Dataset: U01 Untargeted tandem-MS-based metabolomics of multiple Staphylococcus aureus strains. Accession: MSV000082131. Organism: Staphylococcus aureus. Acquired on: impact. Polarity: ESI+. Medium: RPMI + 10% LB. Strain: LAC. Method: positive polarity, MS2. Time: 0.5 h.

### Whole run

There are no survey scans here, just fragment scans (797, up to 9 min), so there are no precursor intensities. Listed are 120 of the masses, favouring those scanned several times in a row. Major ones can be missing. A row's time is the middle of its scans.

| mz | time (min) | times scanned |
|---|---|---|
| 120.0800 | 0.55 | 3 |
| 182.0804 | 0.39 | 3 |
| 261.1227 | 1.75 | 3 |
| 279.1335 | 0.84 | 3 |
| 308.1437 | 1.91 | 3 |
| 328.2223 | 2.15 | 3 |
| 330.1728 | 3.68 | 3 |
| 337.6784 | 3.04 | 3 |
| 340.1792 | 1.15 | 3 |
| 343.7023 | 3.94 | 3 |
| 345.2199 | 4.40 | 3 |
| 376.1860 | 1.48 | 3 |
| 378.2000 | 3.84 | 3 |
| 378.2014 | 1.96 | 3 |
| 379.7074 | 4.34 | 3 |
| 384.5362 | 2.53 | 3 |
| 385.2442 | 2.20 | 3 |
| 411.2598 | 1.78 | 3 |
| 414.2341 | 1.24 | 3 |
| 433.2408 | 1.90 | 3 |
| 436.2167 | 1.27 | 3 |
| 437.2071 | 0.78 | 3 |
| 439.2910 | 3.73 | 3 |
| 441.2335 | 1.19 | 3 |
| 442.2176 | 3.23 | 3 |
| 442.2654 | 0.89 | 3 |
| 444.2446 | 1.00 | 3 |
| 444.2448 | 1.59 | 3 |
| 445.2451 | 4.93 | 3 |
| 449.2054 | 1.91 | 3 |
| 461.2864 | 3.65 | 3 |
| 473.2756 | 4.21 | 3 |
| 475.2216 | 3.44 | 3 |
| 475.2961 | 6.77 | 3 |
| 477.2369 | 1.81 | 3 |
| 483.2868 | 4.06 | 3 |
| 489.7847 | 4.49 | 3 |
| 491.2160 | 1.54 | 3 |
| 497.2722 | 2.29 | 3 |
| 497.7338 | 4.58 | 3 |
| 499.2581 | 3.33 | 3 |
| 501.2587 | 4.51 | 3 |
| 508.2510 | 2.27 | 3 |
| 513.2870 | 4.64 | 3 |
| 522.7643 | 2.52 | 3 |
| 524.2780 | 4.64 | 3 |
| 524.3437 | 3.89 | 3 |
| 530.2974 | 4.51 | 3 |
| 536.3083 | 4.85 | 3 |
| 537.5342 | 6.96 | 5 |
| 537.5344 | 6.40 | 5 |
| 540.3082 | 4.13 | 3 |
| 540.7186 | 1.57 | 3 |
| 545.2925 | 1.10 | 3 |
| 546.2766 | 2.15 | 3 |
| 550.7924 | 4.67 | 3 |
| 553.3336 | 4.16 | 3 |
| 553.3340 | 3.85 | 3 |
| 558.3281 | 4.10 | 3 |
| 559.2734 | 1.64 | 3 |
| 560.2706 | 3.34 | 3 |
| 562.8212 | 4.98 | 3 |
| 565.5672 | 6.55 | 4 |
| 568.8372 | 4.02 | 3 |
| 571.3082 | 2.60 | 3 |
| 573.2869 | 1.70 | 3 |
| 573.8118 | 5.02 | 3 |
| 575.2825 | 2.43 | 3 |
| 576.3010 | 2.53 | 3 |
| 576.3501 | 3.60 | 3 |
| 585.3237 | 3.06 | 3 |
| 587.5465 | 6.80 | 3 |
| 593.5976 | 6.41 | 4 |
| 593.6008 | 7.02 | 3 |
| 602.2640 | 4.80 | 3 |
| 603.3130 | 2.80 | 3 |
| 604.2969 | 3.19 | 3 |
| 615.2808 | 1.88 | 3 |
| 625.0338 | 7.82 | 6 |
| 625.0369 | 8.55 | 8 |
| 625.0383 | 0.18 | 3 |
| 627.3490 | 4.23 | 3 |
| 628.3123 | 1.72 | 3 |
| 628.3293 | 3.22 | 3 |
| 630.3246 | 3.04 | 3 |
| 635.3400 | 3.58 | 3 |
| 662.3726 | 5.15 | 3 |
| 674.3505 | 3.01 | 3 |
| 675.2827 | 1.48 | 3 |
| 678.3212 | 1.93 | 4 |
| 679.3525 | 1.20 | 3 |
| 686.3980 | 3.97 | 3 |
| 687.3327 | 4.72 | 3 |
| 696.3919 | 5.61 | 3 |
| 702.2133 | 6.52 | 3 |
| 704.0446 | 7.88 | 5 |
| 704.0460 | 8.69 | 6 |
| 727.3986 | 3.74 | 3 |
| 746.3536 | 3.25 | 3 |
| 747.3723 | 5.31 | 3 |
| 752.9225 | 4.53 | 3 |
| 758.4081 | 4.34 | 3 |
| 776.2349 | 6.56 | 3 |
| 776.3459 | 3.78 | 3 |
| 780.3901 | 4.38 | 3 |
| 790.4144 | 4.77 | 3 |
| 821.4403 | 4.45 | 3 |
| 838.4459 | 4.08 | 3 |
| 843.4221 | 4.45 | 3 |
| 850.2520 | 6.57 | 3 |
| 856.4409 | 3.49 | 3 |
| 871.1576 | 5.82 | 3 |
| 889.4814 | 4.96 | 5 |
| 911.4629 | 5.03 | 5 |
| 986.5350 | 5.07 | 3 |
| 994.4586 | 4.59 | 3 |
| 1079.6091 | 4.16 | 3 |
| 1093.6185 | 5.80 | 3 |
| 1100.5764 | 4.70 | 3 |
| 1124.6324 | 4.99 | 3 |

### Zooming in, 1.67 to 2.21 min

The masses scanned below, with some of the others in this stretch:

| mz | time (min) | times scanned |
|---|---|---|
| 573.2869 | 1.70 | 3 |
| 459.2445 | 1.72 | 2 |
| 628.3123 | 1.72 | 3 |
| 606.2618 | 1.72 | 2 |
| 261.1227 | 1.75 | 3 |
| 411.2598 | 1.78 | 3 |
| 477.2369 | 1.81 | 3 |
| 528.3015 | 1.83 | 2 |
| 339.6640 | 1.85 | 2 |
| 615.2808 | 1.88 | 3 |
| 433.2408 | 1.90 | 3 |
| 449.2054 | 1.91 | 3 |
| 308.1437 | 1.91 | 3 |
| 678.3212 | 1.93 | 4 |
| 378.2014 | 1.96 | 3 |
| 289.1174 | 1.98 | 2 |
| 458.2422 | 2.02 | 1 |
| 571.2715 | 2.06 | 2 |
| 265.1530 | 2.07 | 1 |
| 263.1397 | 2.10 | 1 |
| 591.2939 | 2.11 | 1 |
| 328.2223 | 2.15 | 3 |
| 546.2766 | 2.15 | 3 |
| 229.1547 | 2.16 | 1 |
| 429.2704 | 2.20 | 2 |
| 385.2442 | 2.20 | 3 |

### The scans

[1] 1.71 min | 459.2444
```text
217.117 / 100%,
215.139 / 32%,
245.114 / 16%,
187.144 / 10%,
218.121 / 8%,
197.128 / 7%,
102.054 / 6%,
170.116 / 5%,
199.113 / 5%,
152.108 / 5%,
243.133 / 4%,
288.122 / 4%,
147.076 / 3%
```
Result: Likely formula C20H34N4O8 ([M+H]+, ion C20H35N4O8+). Estimated probability 0.88. Likely class: Polypeptides.
Ranked candidates for C20H34N4O8 [M+H]+: 0.16 CCC(C)C(NC(=O)C(N)CCC(=O)O)C(=O)N1CCCC1C(=O)NC(C(=O)O)C(C)O (in silico); 0.04 CC(C)CC(NC(=O)C(N)CCC(=O)O)C(=O)N1CCCC1C(=O)NC(C(=O)O)C(C)O (in silico); 0.80 not listed

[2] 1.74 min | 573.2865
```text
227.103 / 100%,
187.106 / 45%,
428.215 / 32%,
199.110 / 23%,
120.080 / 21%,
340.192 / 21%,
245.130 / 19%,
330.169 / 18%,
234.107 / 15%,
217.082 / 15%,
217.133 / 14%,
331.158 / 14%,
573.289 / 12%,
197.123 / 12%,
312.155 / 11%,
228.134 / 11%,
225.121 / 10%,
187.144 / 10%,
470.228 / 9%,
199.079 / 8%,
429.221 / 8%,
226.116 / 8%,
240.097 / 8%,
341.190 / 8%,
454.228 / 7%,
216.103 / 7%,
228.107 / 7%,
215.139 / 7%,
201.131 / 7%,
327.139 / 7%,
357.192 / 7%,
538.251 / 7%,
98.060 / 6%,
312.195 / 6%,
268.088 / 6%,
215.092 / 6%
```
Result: Likely formula C24H40N6O10 ([M+H]+, ion C24H41N6O10+). Estimated probability 0.89.

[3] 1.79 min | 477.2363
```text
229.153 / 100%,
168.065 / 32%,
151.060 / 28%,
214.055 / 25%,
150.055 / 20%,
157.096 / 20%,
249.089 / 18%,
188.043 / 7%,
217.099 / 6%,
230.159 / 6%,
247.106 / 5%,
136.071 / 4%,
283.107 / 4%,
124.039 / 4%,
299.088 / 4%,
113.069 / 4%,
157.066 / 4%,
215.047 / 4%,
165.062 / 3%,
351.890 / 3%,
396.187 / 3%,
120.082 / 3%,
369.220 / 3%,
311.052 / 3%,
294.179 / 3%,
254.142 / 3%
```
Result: Likely formula C20H36N4O7S ([M+H]+, ion C20H37N4O7S+). Estimated probability 0.87. Likely class: Polypeptides.
Ranked candidates for C20H36N4O7S [M+H]+: 0.08 CCC(C)C(NC(=O)C1CCCN1C(=O)C(CCS(C)=O)NC(=O)C(N)C(C)O)C(=O)O (in silico); 0.03 CC(C)CC(NC(=O)C1CCCN1C(=O)C(CCS(C)=O)NC(=O)C(N)C(C)O)C(=O)O (in silico); 0.89 not listed

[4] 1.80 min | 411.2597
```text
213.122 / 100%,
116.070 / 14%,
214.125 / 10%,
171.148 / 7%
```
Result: [M+H]+ of C20H34N4O5; probably CC(C)C(N)C(=O)NC(C(=O)N1CCCC1C(=O)N1CCCC1C(=O)O)C(C)C or a near isomer. Estimated probability 0.78. Likely class: Polypeptides.

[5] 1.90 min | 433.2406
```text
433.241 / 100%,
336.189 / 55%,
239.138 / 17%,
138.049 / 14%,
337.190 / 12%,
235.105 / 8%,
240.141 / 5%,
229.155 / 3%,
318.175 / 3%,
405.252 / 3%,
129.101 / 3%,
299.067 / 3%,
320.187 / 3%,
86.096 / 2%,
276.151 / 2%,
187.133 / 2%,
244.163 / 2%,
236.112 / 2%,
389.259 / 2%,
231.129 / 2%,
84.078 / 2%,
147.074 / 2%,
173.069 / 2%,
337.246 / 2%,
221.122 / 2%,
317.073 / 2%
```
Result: [M+Na]+ of C20H34N4O5; a weak lead is CC(C)C(N)C(=O)NC(C(=O)N1CCCC1C(=O)N1CCCC1C(=O)O)C(C)C or something close to it. Estimated probability 0.60. Likely class: Polypeptides.

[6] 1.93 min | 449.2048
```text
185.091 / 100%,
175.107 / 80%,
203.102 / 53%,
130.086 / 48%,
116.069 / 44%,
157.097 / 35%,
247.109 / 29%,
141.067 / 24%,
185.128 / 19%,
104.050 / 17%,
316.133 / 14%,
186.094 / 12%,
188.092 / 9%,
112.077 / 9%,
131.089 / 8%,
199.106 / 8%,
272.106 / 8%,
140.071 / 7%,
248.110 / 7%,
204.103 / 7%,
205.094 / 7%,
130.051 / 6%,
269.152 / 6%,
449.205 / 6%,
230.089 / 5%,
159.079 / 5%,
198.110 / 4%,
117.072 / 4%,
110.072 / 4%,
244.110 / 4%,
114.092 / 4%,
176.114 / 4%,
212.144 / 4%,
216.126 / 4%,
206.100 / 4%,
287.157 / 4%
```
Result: [M+H]+ of C18H32N4O7S; a weak lead is CSCCC(NC(=O)C(NC(=O)C(N)C(C)O)C(C)O)C(=O)N1CCCC1C(=O)O or something close to it. Estimated probability 0.58. Likely class: Carboxylic acids and derivatives.

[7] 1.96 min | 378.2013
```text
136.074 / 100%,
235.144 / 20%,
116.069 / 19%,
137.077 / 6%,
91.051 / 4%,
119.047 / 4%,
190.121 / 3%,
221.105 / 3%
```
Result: [M+H]+ of C19H27N3O5; probably Tyr-Val-Pro, CC(C)C(NC(=O)C(N)Cc1ccc(O)cc1)C(=O)N1CCCC1C(=O)O or a near isomer. Estimated probability 0.79.

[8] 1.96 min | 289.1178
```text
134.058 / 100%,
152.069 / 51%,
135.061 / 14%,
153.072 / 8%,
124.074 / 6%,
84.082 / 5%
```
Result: Best ion formula, uncertain: C15H17N2O4+. Estimated probability 0.68.
Ranked candidates for C15H16N2O4 [M+H]+: 0.08 Cc1ncc(CO)c(CNc2ccc(C(=O)O)cc2)c1O; 0.03 Cc1ncc(CO)c(CNc2ccccc2C(=O)O)c1O; 0.89 not listed

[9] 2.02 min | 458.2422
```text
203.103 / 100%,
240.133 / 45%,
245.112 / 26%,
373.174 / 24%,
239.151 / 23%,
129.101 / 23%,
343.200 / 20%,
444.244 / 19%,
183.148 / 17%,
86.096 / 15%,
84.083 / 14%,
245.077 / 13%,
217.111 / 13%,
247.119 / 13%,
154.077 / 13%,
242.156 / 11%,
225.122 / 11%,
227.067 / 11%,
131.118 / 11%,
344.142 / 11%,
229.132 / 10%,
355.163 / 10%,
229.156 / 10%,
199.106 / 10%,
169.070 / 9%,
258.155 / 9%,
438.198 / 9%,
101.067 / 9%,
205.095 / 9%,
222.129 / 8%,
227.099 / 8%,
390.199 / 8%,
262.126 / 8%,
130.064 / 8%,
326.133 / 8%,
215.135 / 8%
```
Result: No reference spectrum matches. No confident formula. Low-mass fragments fit 86.096 C5H12N+. Possible markers: 86.096 (leucine or isoleucine immonium).

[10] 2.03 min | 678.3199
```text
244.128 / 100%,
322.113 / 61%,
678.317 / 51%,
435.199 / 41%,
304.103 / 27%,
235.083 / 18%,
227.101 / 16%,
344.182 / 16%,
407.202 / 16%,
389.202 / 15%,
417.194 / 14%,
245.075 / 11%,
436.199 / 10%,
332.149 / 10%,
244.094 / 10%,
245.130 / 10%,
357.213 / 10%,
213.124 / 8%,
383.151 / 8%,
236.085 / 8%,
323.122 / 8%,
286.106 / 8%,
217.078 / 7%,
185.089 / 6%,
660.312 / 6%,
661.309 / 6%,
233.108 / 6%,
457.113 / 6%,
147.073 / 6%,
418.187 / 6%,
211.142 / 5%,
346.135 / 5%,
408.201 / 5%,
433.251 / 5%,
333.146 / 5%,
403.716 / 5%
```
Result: Best ion formula, uncertain: C29H44N9O10+. This scan alone may not settle the call. Estimated probability 0.83.

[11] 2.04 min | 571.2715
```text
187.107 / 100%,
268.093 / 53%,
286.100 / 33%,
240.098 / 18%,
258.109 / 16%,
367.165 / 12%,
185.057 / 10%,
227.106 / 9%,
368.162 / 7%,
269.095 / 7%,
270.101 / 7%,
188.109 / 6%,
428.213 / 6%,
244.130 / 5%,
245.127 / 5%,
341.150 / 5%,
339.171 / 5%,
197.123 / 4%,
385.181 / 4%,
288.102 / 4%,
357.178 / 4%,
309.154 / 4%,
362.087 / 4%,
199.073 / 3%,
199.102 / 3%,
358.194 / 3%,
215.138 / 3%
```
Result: Likely formula C24H38N6O10 ([M+H]+, ion C24H39N6O10+). Estimated probability 0.79.

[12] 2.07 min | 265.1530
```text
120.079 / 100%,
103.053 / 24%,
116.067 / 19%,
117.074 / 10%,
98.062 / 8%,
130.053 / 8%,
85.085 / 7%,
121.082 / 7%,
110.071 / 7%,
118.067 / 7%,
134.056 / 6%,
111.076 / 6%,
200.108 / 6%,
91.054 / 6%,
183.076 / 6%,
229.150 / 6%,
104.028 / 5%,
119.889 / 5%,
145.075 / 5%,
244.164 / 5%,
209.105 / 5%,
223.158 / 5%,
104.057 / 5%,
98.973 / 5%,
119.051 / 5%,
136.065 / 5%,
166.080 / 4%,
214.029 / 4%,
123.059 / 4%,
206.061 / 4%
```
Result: Likely formula C14H20N2O3 ([M+H]+, ion C14H21N2O3+). Estimated probability 0.84.

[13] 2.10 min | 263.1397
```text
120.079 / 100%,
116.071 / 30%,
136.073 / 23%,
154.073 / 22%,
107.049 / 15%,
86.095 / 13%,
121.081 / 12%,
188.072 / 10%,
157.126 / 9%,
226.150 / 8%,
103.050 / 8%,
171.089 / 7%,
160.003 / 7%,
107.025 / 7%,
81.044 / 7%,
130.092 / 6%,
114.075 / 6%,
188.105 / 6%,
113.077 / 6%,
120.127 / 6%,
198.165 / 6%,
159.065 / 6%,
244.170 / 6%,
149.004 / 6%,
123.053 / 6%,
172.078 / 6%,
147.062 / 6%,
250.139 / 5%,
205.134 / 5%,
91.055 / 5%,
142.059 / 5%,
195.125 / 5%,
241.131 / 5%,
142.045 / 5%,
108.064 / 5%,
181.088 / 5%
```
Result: Likely formula C14H18N2O3 ([M+H]+, ion C14H19N2O3+). Estimated probability 0.82.

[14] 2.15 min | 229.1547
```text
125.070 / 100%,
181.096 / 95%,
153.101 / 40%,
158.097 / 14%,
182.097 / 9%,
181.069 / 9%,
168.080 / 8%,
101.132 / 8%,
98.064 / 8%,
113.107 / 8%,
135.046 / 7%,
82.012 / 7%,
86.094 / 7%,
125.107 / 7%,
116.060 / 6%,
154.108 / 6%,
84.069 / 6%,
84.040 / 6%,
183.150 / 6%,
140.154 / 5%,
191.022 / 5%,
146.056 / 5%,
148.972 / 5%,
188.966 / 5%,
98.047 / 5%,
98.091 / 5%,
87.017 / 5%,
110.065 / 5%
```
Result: Best ion formula, uncertain: C11H21N2O3+. Possibly formed in the source. Estimated probability 0.78.

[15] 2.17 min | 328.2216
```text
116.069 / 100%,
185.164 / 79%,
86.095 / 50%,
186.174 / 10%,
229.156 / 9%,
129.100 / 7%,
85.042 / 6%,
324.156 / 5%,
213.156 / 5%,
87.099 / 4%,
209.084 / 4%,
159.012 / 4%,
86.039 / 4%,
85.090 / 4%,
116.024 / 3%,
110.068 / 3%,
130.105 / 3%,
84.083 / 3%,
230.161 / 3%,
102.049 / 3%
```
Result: Likely formula C16H29N3O4 ([M+H]+, ion C16H30N3O4+). Estimated probability 0.94. Likely class: Carboxylic acids and derivatives.
Ranked candidates for C16H29N3O4 [M+H]+: 0.05 Val-Leu-Pro, CC(C)CC(NC(=O)C(N)C(C)C)C(=O)N1CCCC1C(=O)O; 0.05 Val-Ile-Pro, CCC(C)C(NC(=O)C(N)C(C)C)C(=O)N1CCCC1C(=O)O; 0.90 not listed

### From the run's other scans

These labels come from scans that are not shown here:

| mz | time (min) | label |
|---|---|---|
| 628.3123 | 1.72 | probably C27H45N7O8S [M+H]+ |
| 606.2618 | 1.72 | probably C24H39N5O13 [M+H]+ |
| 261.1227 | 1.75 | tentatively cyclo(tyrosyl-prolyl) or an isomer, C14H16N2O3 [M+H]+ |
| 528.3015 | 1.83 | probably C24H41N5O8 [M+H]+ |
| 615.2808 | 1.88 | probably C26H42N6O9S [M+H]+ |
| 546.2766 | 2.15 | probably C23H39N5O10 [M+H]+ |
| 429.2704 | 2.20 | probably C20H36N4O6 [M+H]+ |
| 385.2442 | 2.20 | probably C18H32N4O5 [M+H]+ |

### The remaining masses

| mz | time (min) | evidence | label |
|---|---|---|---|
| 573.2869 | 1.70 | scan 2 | probably C24H40N6O10 [M+H]+ |
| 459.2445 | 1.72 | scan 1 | probably C20H34N4O8 [M+H]+ |
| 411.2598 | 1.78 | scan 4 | likely CC(C)C(N)C(=O)NC(C(=O)N1CCCC1C(=O)N1CCCC1C(=O)O)C(C)C or an isomer, C20H34N4O5 [M+H]+ |
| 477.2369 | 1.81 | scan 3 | probably C20H36N4O7S [M+H]+ |
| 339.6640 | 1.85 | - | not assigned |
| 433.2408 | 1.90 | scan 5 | tentatively CC(C)C(N)C(=O)NC(C(=O)N1CCCC1C(=O)N1CCCC1C(=O)O)C(C)C or an isomer, C20H34N4O5 [M+Na]+ |
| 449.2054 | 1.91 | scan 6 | tentatively CSCCC(NC(=O)C(NC(=O)C(N)C(C)O)C(C)O)C(=O)N1CCCC1C(=O)O or an isomer, C18H32N4O7S [M+H]+ |
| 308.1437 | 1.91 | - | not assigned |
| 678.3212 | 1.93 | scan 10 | tentatively C29H44N9O10+ |
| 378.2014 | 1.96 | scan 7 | likely Tyr-Val-Pro or an isomer, C19H27N3O5 [M+H]+ |
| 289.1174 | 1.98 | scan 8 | tentatively C15H17N2O4+ |
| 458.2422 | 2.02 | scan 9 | not assigned |
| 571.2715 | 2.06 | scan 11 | probably C24H38N6O10 [M+H]+ |
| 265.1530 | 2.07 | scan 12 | probably C14H20N2O3 [M+H]+ |
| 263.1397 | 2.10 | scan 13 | probably C14H18N2O3 [M+H]+ |
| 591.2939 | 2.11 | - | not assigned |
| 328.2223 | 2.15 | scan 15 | probably C16H29N3O4 [M+H]+ |
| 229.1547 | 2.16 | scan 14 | tentatively C11H21N2O3+ |